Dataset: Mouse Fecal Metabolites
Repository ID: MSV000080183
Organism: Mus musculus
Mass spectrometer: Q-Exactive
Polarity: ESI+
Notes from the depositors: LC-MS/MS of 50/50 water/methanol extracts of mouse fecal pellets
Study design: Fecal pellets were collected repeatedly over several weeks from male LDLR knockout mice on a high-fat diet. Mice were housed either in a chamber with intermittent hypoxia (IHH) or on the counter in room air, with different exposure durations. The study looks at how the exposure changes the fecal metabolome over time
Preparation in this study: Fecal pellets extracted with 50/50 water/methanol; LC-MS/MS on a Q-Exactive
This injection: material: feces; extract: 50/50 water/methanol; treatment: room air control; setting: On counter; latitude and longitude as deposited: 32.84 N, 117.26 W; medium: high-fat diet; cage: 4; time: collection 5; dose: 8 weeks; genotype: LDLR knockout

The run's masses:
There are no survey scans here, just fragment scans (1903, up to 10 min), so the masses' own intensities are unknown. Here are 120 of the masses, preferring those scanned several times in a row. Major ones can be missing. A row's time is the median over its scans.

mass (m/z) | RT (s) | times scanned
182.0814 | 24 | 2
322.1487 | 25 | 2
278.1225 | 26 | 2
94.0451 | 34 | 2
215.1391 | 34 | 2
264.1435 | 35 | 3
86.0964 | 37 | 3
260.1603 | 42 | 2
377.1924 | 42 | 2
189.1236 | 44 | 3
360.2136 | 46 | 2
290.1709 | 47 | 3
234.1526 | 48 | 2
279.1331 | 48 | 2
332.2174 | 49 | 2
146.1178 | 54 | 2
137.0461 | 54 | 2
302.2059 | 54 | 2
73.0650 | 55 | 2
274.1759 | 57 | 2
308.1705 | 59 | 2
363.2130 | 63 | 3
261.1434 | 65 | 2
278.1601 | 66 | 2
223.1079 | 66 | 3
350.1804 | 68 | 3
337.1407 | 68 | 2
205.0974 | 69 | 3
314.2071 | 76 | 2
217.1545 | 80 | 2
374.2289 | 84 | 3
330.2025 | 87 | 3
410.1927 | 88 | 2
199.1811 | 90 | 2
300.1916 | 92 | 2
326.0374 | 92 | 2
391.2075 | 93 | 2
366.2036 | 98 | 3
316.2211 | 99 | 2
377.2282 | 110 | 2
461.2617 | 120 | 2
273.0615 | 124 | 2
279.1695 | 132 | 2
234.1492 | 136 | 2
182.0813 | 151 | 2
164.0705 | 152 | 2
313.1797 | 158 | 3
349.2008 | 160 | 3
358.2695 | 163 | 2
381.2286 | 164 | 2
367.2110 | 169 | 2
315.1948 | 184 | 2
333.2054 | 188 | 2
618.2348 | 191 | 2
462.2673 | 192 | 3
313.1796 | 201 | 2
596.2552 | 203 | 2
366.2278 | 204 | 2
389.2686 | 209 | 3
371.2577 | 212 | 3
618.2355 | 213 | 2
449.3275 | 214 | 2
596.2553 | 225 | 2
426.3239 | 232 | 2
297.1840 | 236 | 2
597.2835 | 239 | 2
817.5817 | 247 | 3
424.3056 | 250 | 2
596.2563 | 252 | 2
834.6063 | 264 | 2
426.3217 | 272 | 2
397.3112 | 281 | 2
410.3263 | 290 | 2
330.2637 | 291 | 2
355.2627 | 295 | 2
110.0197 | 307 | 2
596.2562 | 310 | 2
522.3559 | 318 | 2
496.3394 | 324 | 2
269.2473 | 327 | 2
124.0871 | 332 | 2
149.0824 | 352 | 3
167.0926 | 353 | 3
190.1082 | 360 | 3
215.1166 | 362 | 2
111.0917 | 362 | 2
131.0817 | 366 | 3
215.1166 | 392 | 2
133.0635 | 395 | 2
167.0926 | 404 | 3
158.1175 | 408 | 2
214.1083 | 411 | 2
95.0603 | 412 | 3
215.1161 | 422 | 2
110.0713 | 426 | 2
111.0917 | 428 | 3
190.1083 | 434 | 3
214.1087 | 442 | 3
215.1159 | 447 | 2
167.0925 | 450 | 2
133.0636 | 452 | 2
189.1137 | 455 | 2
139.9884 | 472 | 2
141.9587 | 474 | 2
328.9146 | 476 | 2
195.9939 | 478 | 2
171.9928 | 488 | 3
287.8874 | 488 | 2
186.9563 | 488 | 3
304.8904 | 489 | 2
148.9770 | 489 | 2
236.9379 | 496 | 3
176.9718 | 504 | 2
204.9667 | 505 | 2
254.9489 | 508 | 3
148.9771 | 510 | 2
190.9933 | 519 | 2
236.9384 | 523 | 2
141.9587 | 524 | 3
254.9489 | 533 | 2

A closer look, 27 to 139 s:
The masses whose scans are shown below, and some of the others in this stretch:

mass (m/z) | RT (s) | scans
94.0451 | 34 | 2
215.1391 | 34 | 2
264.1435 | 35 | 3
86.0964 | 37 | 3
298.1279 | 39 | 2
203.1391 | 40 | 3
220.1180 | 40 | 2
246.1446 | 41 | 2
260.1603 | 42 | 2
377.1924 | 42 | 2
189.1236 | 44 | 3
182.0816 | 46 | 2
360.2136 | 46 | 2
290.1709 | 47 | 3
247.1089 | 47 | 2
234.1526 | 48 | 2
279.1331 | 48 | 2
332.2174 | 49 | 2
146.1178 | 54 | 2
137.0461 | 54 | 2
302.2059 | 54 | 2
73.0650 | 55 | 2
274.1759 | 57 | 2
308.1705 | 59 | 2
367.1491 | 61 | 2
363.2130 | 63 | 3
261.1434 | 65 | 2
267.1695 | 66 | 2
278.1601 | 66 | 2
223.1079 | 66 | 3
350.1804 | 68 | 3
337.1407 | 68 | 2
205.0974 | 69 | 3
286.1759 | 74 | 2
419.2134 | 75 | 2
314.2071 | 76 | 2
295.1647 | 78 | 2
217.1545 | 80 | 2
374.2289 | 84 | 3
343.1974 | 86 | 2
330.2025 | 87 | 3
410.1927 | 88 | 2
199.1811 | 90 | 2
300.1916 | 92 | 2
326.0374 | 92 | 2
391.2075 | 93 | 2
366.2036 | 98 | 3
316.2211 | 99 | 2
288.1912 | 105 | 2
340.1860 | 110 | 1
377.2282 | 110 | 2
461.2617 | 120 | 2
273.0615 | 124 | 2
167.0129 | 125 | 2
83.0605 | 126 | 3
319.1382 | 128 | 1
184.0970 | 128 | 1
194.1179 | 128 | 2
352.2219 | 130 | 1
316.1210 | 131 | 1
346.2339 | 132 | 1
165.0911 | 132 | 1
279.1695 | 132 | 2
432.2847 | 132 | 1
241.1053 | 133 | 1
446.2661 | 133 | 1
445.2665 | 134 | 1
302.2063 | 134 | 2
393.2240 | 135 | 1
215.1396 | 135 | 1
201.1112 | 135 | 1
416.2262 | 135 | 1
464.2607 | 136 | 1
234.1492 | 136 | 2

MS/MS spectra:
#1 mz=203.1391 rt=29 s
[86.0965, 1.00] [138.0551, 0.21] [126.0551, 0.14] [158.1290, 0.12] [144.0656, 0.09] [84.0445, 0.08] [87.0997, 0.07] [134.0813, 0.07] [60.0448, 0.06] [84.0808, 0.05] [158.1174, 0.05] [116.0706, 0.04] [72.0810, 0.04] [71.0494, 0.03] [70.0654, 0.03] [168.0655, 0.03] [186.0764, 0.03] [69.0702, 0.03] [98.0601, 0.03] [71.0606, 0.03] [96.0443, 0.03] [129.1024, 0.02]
Likely formula C9H18N2O3 ([M+H]+, ion C9H19N2O3+). Likely class: Carboxylic acids and derivatives.
Assigned peaks:
  60.0448 = C2H6NO+
  84.0445 = C4H6NO+
  84.0808 = C5H10N+
  86.0965 = C5H12N+
  126.0551 = C6H8NO2+
  134.0813 = C5H12NO3+ (C4H7N lost)
  144.0656 = C6H10NO3+ (C3H9N lost)
  158.1174 = C8H16NO2+ (CH3NO lost)

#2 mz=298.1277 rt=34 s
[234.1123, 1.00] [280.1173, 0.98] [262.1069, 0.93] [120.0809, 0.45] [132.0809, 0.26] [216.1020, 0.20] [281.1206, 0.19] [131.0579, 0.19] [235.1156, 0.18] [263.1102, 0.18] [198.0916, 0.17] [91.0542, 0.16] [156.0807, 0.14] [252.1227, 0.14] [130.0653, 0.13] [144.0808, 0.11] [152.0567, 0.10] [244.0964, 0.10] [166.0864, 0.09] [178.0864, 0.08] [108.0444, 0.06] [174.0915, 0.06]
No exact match. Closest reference: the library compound, O=CC(NC(Cc1ccccc1)C(=O)O)C(O)C(O)C(O)CO ([M+H]+ 328.1391), shifted by -30.0106 (-CH2O). Likely C14H19NO6, observed as [M+H]+. Treat the relationship as a lead only.
Assigned peaks:
  91.0542 = C7H7+
  120.0809 = C8H10N+
  130.0653 = C9H8N+
  132.0809 = C9H10N+
  144.0808 = C10H10N+
  156.0807 = C11H10N+
  166.0864 = C9H12NO2+
  174.0915 = C11H12NO+
  178.0864 = C10H12NO2+
  198.0916 = C13H12NO+
  216.1020 = C13H14NO2+
  234.1123 = C13H16NO3+ (CH2O2 + H2O lost)
  244.0964 = C14H14NO3+ (3 H2O lost)
  252.1227 = C13H18NO4+ (CH2O2 lost)
  262.1069 = C14H16NO4+ (2 H2O lost)
  280.1173 = C14H18NO5+ (H2O lost)

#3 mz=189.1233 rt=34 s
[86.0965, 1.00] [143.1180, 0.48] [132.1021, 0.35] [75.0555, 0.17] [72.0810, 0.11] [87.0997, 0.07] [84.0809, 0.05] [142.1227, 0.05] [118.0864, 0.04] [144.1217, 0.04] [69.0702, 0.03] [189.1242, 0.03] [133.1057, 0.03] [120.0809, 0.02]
Likely formula C8H16N2O3 ([M+H]+, ion C8H17N2O3+). Likely class: Carboxylic acids and derivatives.
Assigned peaks:
  72.0810 = C4H10N+
  75.0555 = C2H7N2O+
  84.0809 = C5H10N+
  86.0965 = C5H12N+
  118.0864 = C5H12NO2+ (C3H5NO lost)
  132.1021 = C6H14NO2+ (C2H3NO lost)
  143.1180 = C7H15N2O+ (CH2O2 lost)
  189.1242 = C8H17N2O3+ (precursor)
Chance of each structure for C8H16N2O3 [M+H]+:
  Gly-Ile, CCC(C)C(NC(=O)CN)C(=O)O 0.15
  Gly-Leu, CC(C)CC(NC(=O)CN)C(=O)O 0.12
  none of these 0.73

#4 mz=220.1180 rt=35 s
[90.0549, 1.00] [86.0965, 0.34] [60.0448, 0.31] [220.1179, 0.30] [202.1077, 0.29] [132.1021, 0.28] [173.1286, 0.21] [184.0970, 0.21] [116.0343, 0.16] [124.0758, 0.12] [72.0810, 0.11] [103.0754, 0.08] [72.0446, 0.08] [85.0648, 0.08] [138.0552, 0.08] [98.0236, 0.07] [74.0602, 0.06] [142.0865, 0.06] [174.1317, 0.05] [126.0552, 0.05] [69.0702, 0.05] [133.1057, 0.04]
C9H17NO5, [M+H]+: pantothenic acid or an isomer (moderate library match). CC(C)(CO)C(O)C(=O)NCCC(=O)O. Compound class: Organic oxygen compounds / Organooxygen compounds.
Assigned peaks:
  69.0702 = C5H9+
  72.0446 = C3H6NO+
  85.0648 = C5H9O+
  86.0965 = C5H12N+
  90.0549 = C3H8NO2+
  98.0236 = C4H4NO2+
  103.0754 = C5H11O2+
  116.0343 = C4H6NO3+
  124.0758 = C7H10NO+
  142.0865 = C7H12NO2+ (C2H6O3 lost)
  184.0970 = C9H14NO3+ (2 H2O lost)
  202.1077 = C9H16NO4+ (H2O lost)
  220.1179 = C9H18NO5+ (precursor)

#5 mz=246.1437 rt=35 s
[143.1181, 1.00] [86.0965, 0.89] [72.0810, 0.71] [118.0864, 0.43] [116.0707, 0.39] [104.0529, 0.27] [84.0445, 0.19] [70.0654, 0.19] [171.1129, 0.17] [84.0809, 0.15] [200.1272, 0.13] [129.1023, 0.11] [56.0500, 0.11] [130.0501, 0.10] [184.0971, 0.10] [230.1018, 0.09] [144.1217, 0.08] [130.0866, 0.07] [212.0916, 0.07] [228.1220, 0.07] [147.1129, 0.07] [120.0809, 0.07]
Likely formula C10H19N3O4 ([M+H]+, ion C10H20N3O4+). Likely class: Carboxylic acids and derivatives.
Assigned peaks:
  56.0500 = C3H6N+
  70.0654 = C4H8N+
  72.0810 = C4H10N+
  84.0445 = C4H6NO+
  84.0809 = C5H10N+
  86.0965 = C5H12N+
  116.0707 = C5H10NO2+
  118.0864 = C5H12NO2+
  120.0809 = C8H10N+
  129.1023 = C6H13N2O+
  130.0501 = C5H8NO3+
  130.0866 = C6H12NO2+
  143.1181 = C7H15N2O+
  147.1129 = C6H15N2O2+ (C4H5NO2 lost)
  171.1129 = C8H15N2O2+ (C2H5NO2 lost)
  184.0971 = C9H14NO3+ (CH6N2O lost)
Chance of each structure for C10H19N3O4 [M+H]+:
  Gly-Leu-Gly, CC(C)CC(NC(=O)CN)C(=O)NCC(=O)O 0.10
  Gly-Ile-Gly, CCC(C)C(NC(=O)CN)C(=O)NCC(=O)O 0.06
  none of these 0.84

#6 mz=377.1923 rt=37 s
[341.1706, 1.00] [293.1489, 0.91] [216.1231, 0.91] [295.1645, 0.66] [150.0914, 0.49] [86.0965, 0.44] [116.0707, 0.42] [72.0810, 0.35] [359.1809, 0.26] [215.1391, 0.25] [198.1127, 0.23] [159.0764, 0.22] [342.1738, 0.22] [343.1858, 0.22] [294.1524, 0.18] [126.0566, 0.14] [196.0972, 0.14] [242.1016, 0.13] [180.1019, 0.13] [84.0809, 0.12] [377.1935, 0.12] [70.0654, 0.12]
Likely formula C16H28N2O8 ([M+H]+, ion C16H29N2O8+). Likely class: Carboxylic acids and derivatives.
Assigned peaks:
  70.0654 = C4H8N+
  72.0810 = C4H10N+
  84.0809 = C5H10N+
  86.0965 = C5H12N+
  116.0707 = C5H10NO2+
  150.0914 = C9H12NO+
  159.0764 = C6H11N2O3+
  180.1019 = C10H14NO2+
  196.0972 = C10H14NO3+
  198.1127 = C10H16NO3+
  215.1391 = C10H19N2O3+
  216.1231 = C10H18NO4+
  242.1016 = C11H16NO5+
  293.1489 = C15H21N2O4+
  295.1645 = C15H23N2O4+
  341.1706 = C16H25N2O6+ (2 H2O lost)
  359.1809 = C16H27N2O7+ (H2O lost)
  377.1935 = C16H29N2O8+ (precursor)

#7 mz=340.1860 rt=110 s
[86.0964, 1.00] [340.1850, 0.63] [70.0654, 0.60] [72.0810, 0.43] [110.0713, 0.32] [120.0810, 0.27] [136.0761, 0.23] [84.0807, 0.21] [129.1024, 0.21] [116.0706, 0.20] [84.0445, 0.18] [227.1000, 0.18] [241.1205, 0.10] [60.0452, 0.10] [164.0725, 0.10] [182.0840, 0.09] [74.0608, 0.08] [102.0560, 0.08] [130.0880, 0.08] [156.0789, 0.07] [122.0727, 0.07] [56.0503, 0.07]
Candidate ion formulas, none certain: C16H26N3O5+ 0.63. Top candidate: [M+H]+ of C16H25N3O5. If C16H26N3O5+: assigned product ions: 136.0761 C8H10NO+, 129.1024 C6H13N2O+, 120.0810 C8H10N+, 116.0706 C5H10NO2+, 110.0713 C5H8N3+, 102.0560 C4H8NO2+, 86.0964 C5H12N+, 84.0807 C5H10N+, 84.0445 C4H6NO+, 74.0608 C3H8NO+, 72.0810 C4H10N+, 70.0654 C4H8N+, 60.0452 C2H6NO+, 56.0503 C3H6N+.

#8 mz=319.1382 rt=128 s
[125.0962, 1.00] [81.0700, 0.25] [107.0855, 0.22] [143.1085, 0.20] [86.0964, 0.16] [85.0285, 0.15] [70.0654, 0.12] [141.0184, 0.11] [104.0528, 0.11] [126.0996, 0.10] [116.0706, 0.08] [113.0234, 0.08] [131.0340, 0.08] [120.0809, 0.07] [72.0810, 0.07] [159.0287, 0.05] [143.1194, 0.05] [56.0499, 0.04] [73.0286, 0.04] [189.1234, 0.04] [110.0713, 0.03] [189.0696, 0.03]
Low-mass fragments fit 120.0809 C8H10N+, 116.0706 C5H10NO2+, 113.0234 C5H5O3+, 107.0855 C8H11+, 86.0964 C5H12N+, 85.0285 C4H5O2+, 81.0700 C6H9+, 72.0810 C4H10N+, 70.0654 C4H8N+. Possible markers: 86.0964 (leucine or isoleucine immonium).

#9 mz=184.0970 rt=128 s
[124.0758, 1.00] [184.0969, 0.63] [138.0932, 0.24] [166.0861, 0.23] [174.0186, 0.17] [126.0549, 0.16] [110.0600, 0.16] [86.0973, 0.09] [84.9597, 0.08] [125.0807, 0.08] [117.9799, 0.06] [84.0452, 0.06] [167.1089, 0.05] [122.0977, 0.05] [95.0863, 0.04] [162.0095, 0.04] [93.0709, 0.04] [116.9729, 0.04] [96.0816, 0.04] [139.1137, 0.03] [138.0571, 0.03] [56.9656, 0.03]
Likely formula C9H13NO3 ([M+H]+, ion C9H14NO3+).
Assigned peaks:
  84.0452 = C4H6NO+
  86.0973 = C5H12N+ (C4H2O3 lost)
  95.0863 = C7H11+ (C2H3NO3 lost)
  110.0600 = C6H8NO+ (C3H6O2 lost)
  122.0977 = C8H12N+ (CH2O3 lost)
  124.0758 = C7H10NO+ (C2H4O2 lost)
  126.0549 = C6H8NO2+ (C3H6O lost)
  166.0861 = C9H12NO2+ (H2O lost)
  184.0969 = C9H14NO3+ (precursor)
Chance of each structure for C9H13NO3 [M+H]+:
  CC1(C)OC(=O)C2C(=O)NCCC21 0.07
  O=C(O)CC12CCCN1C(=O)CC2 (in silico) 0.04
  none of these 0.89

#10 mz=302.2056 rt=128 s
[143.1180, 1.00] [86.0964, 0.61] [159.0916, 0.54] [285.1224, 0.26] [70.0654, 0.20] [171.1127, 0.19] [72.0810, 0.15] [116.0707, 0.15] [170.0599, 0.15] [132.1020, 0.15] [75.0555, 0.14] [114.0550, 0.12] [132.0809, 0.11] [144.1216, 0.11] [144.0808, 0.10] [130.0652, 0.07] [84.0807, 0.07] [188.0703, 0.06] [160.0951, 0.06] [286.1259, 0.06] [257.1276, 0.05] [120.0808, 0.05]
Likely formula C14H27N3O4 ([M+H]+, ion C14H28N3O4+).
Assigned peaks:
  70.0654 = C4H8N+
  72.0810 = C4H10N+
  75.0555 = C2H7N2O+
  84.0807 = C5H10N+
  86.0964 = C5H12N+
  114.0550 = C5H8NO2+
  116.0707 = C5H10NO2+
  120.0808 = C8H10N+
  130.0652 = C9H8N+
  132.0809 = C9H10N+
  132.1020 = C6H14NO2+
  143.1180 = C7H15N2O+
  144.0808 = C10H10N+
  159.0916 = C10H11N2+
  171.1127 = C8H15N2O2+

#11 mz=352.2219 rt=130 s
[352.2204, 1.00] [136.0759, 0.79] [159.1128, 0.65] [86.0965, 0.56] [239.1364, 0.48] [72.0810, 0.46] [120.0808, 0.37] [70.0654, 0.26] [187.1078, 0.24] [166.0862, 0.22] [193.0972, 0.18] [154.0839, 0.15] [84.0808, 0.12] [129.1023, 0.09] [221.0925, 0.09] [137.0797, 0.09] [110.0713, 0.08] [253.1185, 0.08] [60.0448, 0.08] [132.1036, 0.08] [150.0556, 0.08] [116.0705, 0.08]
Likely formula C16H31N3O4 ([M+Na]+, ion C16H31N3NaO4+). This scan alone may not settle the call.
Assigned peaks:
  60.0448 = C2H6NO+
  70.0654 = C4H8N+
  72.0810 = C4H10N+
  84.0808 = C5H10N+
  86.0965 = C5H12N+
  110.0713 = C5H8N3+
  116.0705 = C5H10NO2+
  120.0808 = C8H10N+
  129.1023 = C6H13N2O+
  136.0759 = C8H10NO+
  150.0556 = C8H8NO2+
  154.0839 = C6H13NNaO2+
  159.1128 = C7H15N2O2+
  166.0862 = C9H12NO2+
  187.1078 = C8H15N2O3+
  193.0972 = C10H13N2O2+
  239.1364 = C10H20N2NaO3+
  352.2204 = C16H31N3NaO4+ (precursor)

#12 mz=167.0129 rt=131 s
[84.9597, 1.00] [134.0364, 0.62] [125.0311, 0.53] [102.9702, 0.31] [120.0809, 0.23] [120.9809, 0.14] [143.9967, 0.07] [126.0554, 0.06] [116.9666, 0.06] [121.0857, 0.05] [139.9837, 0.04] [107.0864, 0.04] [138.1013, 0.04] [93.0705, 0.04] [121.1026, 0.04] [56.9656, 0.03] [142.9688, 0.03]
Likely calcium adduct ion: CaC5H7N2O2+. This scan alone may not settle the call.

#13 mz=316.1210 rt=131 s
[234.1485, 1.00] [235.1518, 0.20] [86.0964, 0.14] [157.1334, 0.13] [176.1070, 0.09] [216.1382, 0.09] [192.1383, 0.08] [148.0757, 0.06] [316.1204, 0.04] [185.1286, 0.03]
Tentative composition C14H22NO5S+.
Assigned peaks:
  86.0964 = C5H12N+
  148.0757 = C9H10NO+
  176.1070 = C11H14NO+
  192.1383 = C12H18NO+
  216.1382 = C14H18NO+
  234.1485 = C14H20NO2+ (H2O3S lost)
  316.1204 = C14H22NO5S+ (precursor)

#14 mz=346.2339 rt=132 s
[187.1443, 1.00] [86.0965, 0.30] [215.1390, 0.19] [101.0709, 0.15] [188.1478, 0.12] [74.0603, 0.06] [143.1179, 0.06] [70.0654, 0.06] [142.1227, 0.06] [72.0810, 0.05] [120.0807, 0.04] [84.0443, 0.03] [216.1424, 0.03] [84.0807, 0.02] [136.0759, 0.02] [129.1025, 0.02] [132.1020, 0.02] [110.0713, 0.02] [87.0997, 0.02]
Likely formula C16H31N3O5 ([M+H]+, ion C16H32N3O5+). Likely class: Polypeptides.
Assigned peaks:
  70.0654 = C4H8N+
  72.0810 = C4H10N+
  74.0603 = C3H8NO+
  86.0965 = C5H12N+
  101.0709 = C4H9N2O+
  142.1227 = C8H16NO+
  143.1179 = C7H15N2O+
  187.1443 = C9H19N2O2+
  215.1390 = C10H19N2O3+
Chance of each structure for C16H31N3O5 [M+H]+:
  Thr-Ile-Ile, CCC(C)C(NC(=O)C(NC(=O)C(N)C(C)O)C(C)CC)C(=O)O 0.13
  Thr-Ile-Leu, CCC(C)C(NC(=O)C(N)C(C)O)C(=O)NC(CC(C)C)C(=O)O 0.07
  Thr-Leu-Ile, CCC(C)C(NC(=O)C(CC(C)C)NC(=O)C(N)C(C)O)C(=O)O 0.05
  none of these 0.75

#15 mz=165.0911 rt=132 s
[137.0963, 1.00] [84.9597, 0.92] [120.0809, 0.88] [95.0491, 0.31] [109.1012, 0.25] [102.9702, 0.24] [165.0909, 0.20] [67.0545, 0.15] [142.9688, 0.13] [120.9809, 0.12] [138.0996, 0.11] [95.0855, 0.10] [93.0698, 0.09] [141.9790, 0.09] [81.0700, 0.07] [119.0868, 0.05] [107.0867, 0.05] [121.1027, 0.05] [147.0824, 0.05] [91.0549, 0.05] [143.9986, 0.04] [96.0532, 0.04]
Precursor loses CO to 137.0963. Low-mass fragments fit 120.0809 C8H10N+, 119.0868 C9H11+, 109.1012 C8H13+, 107.0867 C8H11+, 95.0855 C7H11+, 93.0698 C7H9+, 81.0700 C6H9+, 67.0545 C5H7+. Possible markers: 120.0809 (phenylalanine immonium).

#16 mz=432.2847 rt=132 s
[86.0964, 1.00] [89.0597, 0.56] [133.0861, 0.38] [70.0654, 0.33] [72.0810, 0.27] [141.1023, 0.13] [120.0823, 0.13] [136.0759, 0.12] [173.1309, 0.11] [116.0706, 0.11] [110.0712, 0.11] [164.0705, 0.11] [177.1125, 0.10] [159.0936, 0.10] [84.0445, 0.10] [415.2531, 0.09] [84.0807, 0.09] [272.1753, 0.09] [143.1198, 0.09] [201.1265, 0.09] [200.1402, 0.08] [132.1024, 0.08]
Low-mass fragments fit 116.0706 C5H10NO2+, 89.0597 C4H9O2+, 86.0964 C5H12N+, 84.0807 C5H10N+, 84.0445 C4H6NO+, 72.0810 C4H10N+, 70.0654 C4H8N+. Possible markers: 89.0597 (polyethylene glycol unit), 86.0964 (leucine or isoleucine immonium), 70.0654 (proline immonium).

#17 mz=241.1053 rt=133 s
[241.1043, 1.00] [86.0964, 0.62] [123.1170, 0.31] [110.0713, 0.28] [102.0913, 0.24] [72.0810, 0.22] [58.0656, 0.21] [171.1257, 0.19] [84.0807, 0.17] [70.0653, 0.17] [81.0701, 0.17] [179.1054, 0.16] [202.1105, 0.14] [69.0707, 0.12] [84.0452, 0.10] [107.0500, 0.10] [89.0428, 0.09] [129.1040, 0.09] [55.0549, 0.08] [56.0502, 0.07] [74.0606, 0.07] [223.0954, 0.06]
Precursor loses H2O to 223.0954. Low-mass fragments fit 123.1170 C9H15+, 86.0964 C5H12N+, 84.0807 C5H10N+, 84.0452 C4H6NO+, 81.0701 C6H9+, 74.0606 C3H8NO+, 72.0810 C4H10N+, 70.0653 C4H8N+, 69.0707 C5H9+, 58.0656 C3H8N+, 56.0502 C3H6N+, 55.0549 C4H7+. Possible markers: 86.0964 (leucine or isoleucine immonium), 84.0807 (lysine or pipecolate immonium), 84.0452 (glutamate or glutamine fragment).

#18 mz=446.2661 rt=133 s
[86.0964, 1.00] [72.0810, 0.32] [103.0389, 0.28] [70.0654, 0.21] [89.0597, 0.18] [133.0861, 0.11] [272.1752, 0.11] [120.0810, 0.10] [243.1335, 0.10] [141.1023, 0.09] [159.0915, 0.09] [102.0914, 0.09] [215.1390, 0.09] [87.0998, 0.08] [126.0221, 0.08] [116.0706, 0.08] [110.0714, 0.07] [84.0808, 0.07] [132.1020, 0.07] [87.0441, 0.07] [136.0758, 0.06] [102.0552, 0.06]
Tentative composition C20H37N4O7+. What was isolated is the M+1 isotope of that ion.

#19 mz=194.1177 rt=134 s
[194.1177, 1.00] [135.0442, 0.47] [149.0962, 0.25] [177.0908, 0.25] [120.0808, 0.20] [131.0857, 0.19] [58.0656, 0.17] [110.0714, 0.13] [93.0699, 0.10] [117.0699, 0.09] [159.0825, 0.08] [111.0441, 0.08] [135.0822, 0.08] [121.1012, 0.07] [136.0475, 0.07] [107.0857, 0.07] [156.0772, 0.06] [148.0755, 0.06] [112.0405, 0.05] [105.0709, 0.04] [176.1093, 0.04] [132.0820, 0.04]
Likely formula C11H15NO2 ([M+H]+, ion C11H16NO2+).
Assigned peaks:
  58.0656 = C3H8N+
  93.0699 = C7H9+
  105.0709 = C8H9+ (C3H7NO2 lost)
  107.0857 = C8H11+ (C3H5NO2 lost)
  111.0441 = C6H7O2+ (C5H9N lost)
  112.0405 = C5H6NO2+ (C6H10 lost)
  117.0699 = C9H9+ (C2H7NO2 lost)
  120.0808 = C8H10N+ (C3H6O2 lost)
  121.1012 = C9H13+ (C2H3NO2 lost)
  131.0857 = C10H11+ (CH5NO2 lost)
  132.0820 = C9H10N+ (C2H6O2 lost)
  135.0442 = C8H7O2+ (C3H9N lost)
  148.0755 = C9H10NO+ (C2H6O lost)
  149.0962 = C10H13O+ (CH3NO lost)
  177.0908 = C11H13O2+ (NH3 lost)
  194.1177 = C11H16NO2+ (precursor)

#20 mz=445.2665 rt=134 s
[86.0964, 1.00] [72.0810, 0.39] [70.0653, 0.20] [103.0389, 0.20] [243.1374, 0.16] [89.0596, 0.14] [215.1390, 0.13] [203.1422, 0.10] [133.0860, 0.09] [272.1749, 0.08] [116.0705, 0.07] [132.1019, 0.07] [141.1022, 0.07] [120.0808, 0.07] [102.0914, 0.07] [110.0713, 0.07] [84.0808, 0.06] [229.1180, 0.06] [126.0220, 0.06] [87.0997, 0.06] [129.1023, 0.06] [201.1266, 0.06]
Likely formula C20H36N4O7 ([M+H]+, ion C20H37N4O7+).
Assigned peaks:
  70.0653 = C4H8N+
  72.0810 = C4H10N+
  84.0808 = C5H10N+
  86.0964 = C5H12N+
  89.0596 = C4H9O2+
  102.0914 = C5H12NO+
  103.0389 = C4H7O3+
  110.0713 = C5H8N3+
  116.0705 = C5H10NO2+
  120.0808 = C8H10N+
  129.1023 = C6H13N2O+
  132.1019 = C6H14NO2+
  133.0860 = C6H13O3+
  141.1022 = C7H13N2O+
  201.1266 = C14H17O+
  203.1422 = C14H19O+
  215.1390 = C10H19N2O3+
  229.1180 = C10H17N2O4+
  243.1374 = C16H19O2+
Chance of each structure for C20H36N4O7 [M+H]+:
  CCC(C)C(NC(=O)C(C)NC(=O)C(CCC(=O)O)NC(=O)C(N)CC(C)C)C(=O)O (in silico) 0.10
  none of these 0.90

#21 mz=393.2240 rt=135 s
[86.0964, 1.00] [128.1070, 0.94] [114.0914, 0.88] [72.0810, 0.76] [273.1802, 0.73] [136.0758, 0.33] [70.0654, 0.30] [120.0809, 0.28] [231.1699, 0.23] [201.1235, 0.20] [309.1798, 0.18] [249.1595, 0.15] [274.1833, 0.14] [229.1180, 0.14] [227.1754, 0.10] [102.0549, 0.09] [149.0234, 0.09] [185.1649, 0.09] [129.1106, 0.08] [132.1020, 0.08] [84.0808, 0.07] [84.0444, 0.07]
Likely formula C17H32N2O8 ([M+H]+, ion C17H33N2O8+). Likely class: Carboxylic acids and derivatives.
Assigned peaks:
  70.0654 = C4H8N+
  72.0810 = C4H10N+
  84.0444 = C4H6NO+
  84.0808 = C5H10N+
  86.0964 = C5H12N+
  102.0549 = C4H8NO2+
  114.0914 = C6H12NO+
  120.0809 = C8H10N+
  128.1070 = C7H14NO+
  132.1020 = C6H14NO2+
  136.0758 = C8H10NO+
  149.0234 = C8H5O3+
  185.1649 = C10H21N2O+
  201.1235 = C9H17N2O3+
  227.1754 = C12H23N2O2+
  229.1180 = C10H17N2O4+
  231.1699 = C11H23N2O3+
  249.1595 = C14H21N2O2+
  273.1802 = C13H25N2O4+
  309.1798 = C16H25N2O4+

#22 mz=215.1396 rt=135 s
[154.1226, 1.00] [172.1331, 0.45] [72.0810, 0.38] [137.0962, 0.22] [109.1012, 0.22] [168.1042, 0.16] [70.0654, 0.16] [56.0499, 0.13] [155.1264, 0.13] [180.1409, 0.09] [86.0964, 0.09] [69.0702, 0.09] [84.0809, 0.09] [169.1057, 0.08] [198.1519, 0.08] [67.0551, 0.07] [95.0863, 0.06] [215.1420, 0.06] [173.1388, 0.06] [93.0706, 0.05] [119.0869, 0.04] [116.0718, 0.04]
Likely Dethiobiotin, CC1NC(=O)NC1CCCCCC(=O)O (C10H18N2O3, [M+H]+).
Assigned peaks:
  56.0499 = C3H6N+
  67.0551 = C5H7+
  69.0702 = C5H9+
  70.0654 = C4H8N+
  72.0810 = C4H10N+
  84.0809 = C5H10N+
  86.0964 = C5H12N+
  93.0706 = C7H9+
  95.0863 = C7H11+
  109.1012 = C8H13+
  119.0869 = C9H11+
  137.0962 = C9H13O+ (CH6N2O2 lost)
  154.1226 = C9H16NO+ (CH3NO2 lost)
  172.1331 = C9H18NO2+ (HNCO lost)
Chance of each structure for C10H18N2O3 [M+H]+:
  Dethiobiotin, CC1NC(=O)NC1CCCCCC(=O)O 0.75
  none of these 0.25

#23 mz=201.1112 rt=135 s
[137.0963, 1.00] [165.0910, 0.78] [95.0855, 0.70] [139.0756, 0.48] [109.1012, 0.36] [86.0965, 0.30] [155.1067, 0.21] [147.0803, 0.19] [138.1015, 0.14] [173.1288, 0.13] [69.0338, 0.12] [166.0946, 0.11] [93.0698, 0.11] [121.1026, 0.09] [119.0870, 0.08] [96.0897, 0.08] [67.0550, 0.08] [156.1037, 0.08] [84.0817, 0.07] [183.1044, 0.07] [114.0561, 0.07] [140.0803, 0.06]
Precursor loses 2 H2O to 165.0910, CH2O2 to 155.1067, 3 H2O to 147.0803, CH2O2 + H2O to 137.0963. Low-mass fragments fit 109.1012 C8H13+, 95.0855 C7H11+, 93.0698 C7H9+, 84.0817 C5H10N+, 67.0550 C5H7+.

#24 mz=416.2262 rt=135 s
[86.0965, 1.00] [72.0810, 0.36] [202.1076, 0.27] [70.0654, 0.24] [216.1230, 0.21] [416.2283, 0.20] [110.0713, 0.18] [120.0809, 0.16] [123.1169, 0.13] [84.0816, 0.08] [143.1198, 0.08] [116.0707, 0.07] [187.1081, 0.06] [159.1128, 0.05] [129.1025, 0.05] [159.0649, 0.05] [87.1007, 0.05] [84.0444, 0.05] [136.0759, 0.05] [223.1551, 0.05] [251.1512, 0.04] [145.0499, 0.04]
Tentative composition C21H30N5O4+. This scan alone may not settle the call.
Assigned peaks:
  70.0654 = C4H8N+
  72.0810 = C4H10N+
  84.0444 = C4H6NO+
  84.0816 = C5H10N+
  86.0965 = C5H12N+
  110.0713 = C5H8N3+
  116.0707 = C5H10NO2+
  120.0809 = C8H10N+
  123.1169 = C9H15+
  129.1025 = C6H13N2O+
  136.0759 = C8H10NO+
  159.0649 = C7H11O4+
  159.1128 = C7H15N2O2+
  187.1081 = C8H15N2O3+
  223.1551 = C11H19N4O+
  251.1512 = C12H19N4O2+
  416.2283 = C21H30N5O4+ (precursor)

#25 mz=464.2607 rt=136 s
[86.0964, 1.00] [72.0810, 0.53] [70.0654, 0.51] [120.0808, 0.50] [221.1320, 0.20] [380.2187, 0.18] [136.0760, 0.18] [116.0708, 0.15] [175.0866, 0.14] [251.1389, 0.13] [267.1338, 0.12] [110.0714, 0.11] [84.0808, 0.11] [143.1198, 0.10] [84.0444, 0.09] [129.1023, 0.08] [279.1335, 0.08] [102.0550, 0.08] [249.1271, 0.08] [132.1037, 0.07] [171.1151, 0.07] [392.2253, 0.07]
Low-mass fragments fit 120.0808 C8H10N+, 116.0708 C5H10NO2+, 102.0550 C4H8NO2+, 86.0964 C5H12N+, 84.0808 C5H10N+, 84.0444 C4H6NO+, 72.0810 C4H10N+, 70.0654 C4H8N+. Possible markers: 120.0808 (phenylalanine immonium), 86.0964 (leucine or isoleucine immonium), 70.0654 (proline immonium).

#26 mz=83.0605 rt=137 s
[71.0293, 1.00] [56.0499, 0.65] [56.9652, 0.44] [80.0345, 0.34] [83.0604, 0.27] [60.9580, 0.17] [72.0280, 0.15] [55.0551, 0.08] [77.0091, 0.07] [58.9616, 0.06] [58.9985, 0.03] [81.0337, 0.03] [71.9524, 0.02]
Composition C4H7N2+; not identified further. This scan alone may not settle the call. Much of the strong signal is not assigned to this ion.

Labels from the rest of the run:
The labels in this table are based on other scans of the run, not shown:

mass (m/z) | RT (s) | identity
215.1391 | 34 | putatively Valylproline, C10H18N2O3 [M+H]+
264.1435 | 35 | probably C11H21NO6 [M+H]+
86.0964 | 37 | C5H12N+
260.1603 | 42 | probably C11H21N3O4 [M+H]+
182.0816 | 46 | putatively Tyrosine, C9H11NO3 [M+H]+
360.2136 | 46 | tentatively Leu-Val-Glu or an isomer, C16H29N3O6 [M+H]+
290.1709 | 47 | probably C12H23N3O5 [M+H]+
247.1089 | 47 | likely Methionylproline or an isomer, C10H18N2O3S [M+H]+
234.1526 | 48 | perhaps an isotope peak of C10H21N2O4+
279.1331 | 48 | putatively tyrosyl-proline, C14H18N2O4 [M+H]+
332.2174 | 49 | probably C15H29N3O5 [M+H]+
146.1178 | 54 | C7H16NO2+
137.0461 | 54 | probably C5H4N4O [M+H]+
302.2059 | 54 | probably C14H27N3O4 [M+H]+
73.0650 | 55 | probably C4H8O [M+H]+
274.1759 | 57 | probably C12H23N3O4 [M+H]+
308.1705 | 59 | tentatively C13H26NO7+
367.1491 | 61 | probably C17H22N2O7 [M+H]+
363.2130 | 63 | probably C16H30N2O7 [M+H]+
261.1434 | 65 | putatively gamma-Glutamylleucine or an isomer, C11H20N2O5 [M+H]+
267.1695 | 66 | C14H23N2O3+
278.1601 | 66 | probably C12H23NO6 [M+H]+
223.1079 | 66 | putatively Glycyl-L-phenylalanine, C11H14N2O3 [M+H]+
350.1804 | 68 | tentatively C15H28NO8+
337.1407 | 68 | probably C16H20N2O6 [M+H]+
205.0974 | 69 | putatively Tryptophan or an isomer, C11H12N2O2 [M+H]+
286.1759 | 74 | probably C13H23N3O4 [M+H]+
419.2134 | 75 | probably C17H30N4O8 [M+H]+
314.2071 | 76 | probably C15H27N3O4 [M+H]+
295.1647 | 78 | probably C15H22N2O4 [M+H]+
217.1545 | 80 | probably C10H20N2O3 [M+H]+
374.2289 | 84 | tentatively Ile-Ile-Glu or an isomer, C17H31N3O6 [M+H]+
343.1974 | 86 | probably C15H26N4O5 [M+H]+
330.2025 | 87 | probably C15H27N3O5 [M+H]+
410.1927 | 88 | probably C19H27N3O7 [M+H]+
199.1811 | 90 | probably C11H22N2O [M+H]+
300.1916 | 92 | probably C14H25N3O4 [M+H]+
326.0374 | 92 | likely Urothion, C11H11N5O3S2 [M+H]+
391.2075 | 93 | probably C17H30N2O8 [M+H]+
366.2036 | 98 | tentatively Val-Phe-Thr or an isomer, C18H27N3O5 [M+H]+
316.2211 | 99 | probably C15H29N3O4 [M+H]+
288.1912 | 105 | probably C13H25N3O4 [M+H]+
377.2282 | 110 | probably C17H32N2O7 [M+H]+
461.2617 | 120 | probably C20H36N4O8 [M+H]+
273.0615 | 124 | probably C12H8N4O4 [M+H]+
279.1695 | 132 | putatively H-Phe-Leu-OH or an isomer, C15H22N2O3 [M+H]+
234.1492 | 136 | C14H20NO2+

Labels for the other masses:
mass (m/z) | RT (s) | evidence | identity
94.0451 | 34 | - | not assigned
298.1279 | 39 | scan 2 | probably C14H19NO6 [M+H]+
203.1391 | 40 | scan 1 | probably C9H18N2O3 [M+H]+
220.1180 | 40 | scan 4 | tentatively pantothenic acid or an isomer, C9H17NO5 [M+H]+
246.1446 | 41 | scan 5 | probably C10H19N3O4 [M+H]+
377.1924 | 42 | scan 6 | probably C16H28N2O8 [M+H]+
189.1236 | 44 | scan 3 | probably C8H16N2O3 [M+H]+
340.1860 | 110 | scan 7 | not assigned
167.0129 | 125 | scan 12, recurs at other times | probably a calcium adduct ion (perhaps background, or a peak's tail)
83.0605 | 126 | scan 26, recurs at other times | probably C4H7N2+ (the spectrum may be mixed) (perhaps background, or a peak's tail)
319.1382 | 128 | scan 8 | not assigned
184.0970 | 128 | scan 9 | probably C9H13NO3 [M+H]+
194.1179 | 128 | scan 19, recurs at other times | probably C11H15NO2 [M+H]+ (perhaps background, or a peak's tail)
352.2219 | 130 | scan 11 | probably C16H31N3O4 [M+Na]+
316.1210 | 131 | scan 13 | tentatively C14H22NO5S+
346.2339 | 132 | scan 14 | probably C16H31N3O5 [M+H]+
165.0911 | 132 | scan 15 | not assigned
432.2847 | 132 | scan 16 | not assigned
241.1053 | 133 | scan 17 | not assigned
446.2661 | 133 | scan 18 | perhaps an isotope peak of C20H37N4O7+
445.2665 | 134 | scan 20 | probably C20H36N4O7 [M+H]+
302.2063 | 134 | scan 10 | probably C14H27N3O4 [M+H]+
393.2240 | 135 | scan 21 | probably C17H32N2O8 [M+H]+
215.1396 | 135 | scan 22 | likely Dethiobiotin, C10H18N2O3 [M+H]+
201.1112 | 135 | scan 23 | not assigned
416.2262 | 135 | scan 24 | tentatively C21H30N5O4+
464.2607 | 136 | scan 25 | not assigned